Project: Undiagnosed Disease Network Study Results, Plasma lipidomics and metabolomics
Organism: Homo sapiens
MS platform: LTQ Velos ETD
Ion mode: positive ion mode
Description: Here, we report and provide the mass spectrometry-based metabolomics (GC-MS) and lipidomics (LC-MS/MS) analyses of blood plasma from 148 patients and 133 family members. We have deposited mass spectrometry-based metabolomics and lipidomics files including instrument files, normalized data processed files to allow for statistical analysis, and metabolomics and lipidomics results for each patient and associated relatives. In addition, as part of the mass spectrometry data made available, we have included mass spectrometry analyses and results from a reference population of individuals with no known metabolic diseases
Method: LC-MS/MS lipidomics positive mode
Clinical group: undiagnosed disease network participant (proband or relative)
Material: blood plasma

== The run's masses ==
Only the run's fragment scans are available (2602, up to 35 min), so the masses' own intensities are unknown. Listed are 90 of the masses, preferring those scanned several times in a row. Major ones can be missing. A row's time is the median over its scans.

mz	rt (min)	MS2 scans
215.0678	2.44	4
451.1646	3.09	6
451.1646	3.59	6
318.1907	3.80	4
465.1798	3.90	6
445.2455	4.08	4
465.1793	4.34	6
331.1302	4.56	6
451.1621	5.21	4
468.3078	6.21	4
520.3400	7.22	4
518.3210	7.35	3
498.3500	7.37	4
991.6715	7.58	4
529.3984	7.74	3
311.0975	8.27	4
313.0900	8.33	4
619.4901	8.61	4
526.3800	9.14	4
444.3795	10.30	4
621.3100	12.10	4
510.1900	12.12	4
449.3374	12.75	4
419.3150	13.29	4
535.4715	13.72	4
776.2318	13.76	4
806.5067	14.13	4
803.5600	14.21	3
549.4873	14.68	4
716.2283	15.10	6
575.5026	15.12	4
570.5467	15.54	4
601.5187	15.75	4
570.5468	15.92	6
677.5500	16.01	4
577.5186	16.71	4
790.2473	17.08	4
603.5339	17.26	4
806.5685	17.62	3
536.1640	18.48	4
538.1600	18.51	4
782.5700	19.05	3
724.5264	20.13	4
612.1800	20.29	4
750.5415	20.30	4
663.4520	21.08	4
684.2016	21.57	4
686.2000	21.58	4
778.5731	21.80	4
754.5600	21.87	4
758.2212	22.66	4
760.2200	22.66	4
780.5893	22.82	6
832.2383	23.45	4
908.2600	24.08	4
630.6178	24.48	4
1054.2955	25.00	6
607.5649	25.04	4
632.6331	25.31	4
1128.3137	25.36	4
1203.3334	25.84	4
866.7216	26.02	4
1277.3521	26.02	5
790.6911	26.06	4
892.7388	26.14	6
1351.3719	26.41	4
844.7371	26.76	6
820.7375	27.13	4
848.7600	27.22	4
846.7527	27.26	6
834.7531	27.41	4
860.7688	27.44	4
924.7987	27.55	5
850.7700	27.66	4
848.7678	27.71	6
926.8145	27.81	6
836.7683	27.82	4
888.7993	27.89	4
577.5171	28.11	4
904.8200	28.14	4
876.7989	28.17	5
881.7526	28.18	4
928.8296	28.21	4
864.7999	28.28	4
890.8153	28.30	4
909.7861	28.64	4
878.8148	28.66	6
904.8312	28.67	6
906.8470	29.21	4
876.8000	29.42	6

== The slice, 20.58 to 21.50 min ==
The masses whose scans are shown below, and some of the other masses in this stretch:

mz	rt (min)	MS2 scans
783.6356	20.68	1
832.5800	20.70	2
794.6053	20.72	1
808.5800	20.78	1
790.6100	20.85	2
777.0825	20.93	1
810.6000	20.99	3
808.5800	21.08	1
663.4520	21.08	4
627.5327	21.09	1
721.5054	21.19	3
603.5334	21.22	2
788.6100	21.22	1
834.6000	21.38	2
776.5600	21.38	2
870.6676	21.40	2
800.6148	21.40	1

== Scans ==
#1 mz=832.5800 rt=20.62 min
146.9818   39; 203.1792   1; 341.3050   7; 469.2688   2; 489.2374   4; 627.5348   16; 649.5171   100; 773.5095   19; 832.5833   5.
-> Tentatively the lipid PC 38:4 (C46H84NO8P, [M+Na]+). Confidence 0.50.
Peak assignments:
m/z 146.9818 C2H5NaO4P+
m/z 341.3050 C21H41O3+
m/z 489.2374 C25H39NaO6P+
m/z 773.5095 C43H75NaO8P+ (C3H9N lost)
m/z 832.5833 C46H84NNaO8P+ (precursor)

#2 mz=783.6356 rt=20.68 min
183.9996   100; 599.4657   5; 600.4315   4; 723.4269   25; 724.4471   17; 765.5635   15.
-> C45H88N2O6P+; most likely C45H87N2O6P as [M+H]+. No structure assigned. Confidence 0.88. Likely class: Sphingolipids. This scan alone may not settle the call.
Peak assignments:
m/z 183.9996 C3H7NO6P+

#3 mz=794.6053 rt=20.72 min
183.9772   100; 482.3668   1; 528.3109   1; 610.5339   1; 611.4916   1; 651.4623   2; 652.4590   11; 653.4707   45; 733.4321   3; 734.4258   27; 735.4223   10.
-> Best ion formula, uncertain: C46H85NO7P+. Confidence 0.84. Likely class: Glycerophospholipids. This scan alone may not settle the call.

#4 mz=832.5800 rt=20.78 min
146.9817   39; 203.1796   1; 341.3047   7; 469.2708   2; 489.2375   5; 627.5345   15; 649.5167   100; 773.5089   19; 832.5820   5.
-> Tentatively the lipid PC 38:4 (C46H84NO8P, [M+Na]+). Confidence 0.50.
Peak assignments:
m/z 146.9817 C2H5NaO4P+
m/z 341.3047 C21H41O3+
m/z 489.2375 C25H39NaO6P+
m/z 773.5089 C43H75NaO8P+ (C3H9N lost)
m/z 832.5820 C46H84NNaO8P+ (precursor)

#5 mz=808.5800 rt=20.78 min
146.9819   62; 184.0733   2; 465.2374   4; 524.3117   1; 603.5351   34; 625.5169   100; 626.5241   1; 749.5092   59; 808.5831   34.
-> Best ion formula, uncertain: C44H84NNaO8P+. Confidence 0.64. Likely class: Glycerophospholipids.
Peak assignments:
m/z 146.9819 C2H5NaO4P+
m/z 603.5351 C39H71O4+
m/z 749.5092 C41H75NaO8P+ (C3H9N lost)
m/z 808.5831 C44H84NNaO8P+ (precursor)

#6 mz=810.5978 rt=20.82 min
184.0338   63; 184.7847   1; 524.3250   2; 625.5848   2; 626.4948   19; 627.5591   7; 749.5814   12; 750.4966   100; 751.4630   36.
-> Best ion formula, uncertain: C46H85NO8P+. This scan alone may not settle the call. Some main peaks are unassigned, so the spectrum may be mixed.

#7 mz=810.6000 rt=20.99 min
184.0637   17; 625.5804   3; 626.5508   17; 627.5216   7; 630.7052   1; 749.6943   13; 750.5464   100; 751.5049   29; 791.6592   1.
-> Tentatively the lipid PC 38:4 (C46H85NO8P, [M]+). This scan alone may not settle the call. Confidence 0.55.
Peak assignments:
m/z 626.5508 C41H72NO3+ (C5H13O5P lost)
m/z 750.5464 C43H77NO7P+ (C3H8O lost)

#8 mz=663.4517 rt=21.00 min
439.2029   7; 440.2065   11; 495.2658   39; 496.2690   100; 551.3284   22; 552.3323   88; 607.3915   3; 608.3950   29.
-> [M+H]+ of C42H63O4P, probably Tris(2,4-di-tert-butylphenyl)phosphate, CC(C)(C)c1ccc(OP(=O)(Oc2ccc(C(C)(C)C)cc2C(C)(C)C)Oc2ccc(C(C)(C)C)cc2C(C)(C)C)c(C(C)(C)C)c1.

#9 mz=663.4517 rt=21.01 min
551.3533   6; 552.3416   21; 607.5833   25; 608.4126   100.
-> [M+H]+ of C42H63O4P, probably Tris(2,4-di-tert-butylphenyl)phosphate, CC(C)(C)c1ccc(OP(=O)(Oc2ccc(C(C)(C)C)cc2C(C)(C)C)Oc2ccc(C(C)(C)C)cc2C(C)(C)C)c(C(C)(C)C)c1. Confidence 0.78. Likely class: Organic phosphoric acids and derivatives. This scan alone may not settle the call.
Ranked candidates for C42H63O4P [M+H]+:
Tris(2,4-di-tert-butylphenyl)phosphate, CC(C)(C)c1ccc(OP(=O)(Oc2ccc(C(C)(C)C)cc2C(C)(C)C)Oc2ccc(C(C)(C)C)cc2C(C)(C)C)c(C(C)(C)C)c1 0.78
none of these 0.22

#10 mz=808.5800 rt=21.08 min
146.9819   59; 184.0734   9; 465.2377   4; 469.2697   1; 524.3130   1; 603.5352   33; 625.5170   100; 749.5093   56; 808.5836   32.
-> Best ion formula, uncertain: C44H84NNaO8P+. Confidence 0.64. Likely class: Glycerophospholipids.
Peak assignments:
m/z 146.9819 C2H5NaO4P+
m/z 465.2377 C23H39NaO6P+
m/z 603.5352 C39H71O4+
m/z 749.5093 C41H75NaO8P+ (C3H9N lost)
m/z 808.5836 C44H84NNaO8P+ (precursor)

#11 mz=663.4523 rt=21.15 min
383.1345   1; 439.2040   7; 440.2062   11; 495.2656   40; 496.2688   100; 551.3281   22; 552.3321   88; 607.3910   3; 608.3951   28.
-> [M+H]+ of C42H63O4P, probably Tris(2,4-di-tert-butylphenyl)phosphate, CC(C)(C)c1ccc(OP(=O)(Oc2ccc(C(C)(C)C)cc2C(C)(C)C)Oc2ccc(C(C)(C)C)cc2C(C)(C)C)c(C(C)(C)C)c1.

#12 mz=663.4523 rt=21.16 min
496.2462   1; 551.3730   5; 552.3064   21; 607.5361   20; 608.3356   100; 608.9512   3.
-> Composition C42H64O4P+; not identified further. This scan alone may not settle the call. Some main peaks are unassigned, so the spectrum may be mixed.

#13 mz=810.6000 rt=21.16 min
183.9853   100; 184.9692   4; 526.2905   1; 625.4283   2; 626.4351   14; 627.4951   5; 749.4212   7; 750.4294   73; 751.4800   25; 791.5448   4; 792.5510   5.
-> Composition C46H85NO8P+; not identified further. This scan alone may not settle the call. Some main peaks are unassigned, so the spectrum may be mixed.

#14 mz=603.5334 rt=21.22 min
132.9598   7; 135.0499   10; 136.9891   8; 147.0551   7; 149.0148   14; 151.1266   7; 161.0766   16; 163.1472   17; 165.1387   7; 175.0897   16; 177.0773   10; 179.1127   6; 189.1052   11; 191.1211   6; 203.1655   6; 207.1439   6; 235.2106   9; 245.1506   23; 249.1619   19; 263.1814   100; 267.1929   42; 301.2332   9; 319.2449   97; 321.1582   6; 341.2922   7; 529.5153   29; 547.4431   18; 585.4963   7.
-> Best ion formula, uncertain: C39H71O4+. This scan alone may not settle the call.

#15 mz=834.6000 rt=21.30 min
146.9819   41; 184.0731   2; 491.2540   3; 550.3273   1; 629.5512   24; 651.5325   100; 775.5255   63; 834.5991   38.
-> Best ion formula, uncertain: C46H86NNaO8P+. Confidence 0.59. Likely class: Glycerophospholipids.
Peak assignments:
m/z 146.9819 C2H5NaO4P+
m/z 629.5512 C41H73O4+
m/z 775.5255 C43H77NaO8P+ (C3H9N lost)
m/z 834.5991 C46H86NNaO8P+ (precursor)

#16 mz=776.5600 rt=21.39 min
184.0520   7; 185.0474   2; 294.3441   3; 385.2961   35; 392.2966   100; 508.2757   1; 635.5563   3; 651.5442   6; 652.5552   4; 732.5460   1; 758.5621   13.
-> Best ion formula, uncertain: C45H79NO7P+.

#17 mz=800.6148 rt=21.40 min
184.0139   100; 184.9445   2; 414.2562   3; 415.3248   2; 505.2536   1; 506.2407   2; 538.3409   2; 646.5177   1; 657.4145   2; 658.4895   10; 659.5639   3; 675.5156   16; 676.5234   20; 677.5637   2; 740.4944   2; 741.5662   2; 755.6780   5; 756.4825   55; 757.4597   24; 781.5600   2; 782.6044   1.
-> Best ion formula, uncertain: C45H87NO8P+.

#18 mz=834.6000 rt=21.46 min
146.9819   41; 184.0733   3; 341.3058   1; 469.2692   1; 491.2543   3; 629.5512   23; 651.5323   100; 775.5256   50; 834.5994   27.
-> Best ion formula, uncertain: C46H86NNaO8P+. Confidence 0.59. Likely class: Glycerophospholipids.
Peak assignments:
m/z 146.9819 C2H5NaO4P+
m/z 629.5512 C41H73O4+
m/z 775.5256 C43H77NaO8P+ (C3H9N lost)
m/z 834.5994 C46H86NNaO8P+ (precursor)

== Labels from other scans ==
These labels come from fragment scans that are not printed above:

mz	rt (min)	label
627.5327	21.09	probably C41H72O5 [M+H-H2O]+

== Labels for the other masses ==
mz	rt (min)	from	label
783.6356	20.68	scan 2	probably C45H87N2O6P [M+H]+
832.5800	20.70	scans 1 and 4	tentatively PC 38:4, C46H84NO8P [M+Na]+
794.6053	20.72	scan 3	tentatively C46H85NO7P+
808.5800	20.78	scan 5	tentatively C44H84NNaO8P+
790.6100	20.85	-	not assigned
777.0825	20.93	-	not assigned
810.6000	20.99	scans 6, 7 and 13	tentatively PC 38:4, C46H85NO8P [M]+
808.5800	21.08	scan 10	tentatively C44H84NNaO8P+
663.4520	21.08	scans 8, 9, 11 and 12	likely Tris(2,4-di-tert-butylphenyl)phosphate, C42H63O4P [M+H]+, usually a lab contaminant
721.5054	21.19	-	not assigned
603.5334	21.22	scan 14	tentatively C39H71O4+
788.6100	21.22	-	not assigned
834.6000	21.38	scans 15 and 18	tentatively C46H86NNaO8P+
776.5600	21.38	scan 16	tentatively C45H79NO7P+
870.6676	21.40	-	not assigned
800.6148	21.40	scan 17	tentatively C45H87NO8P+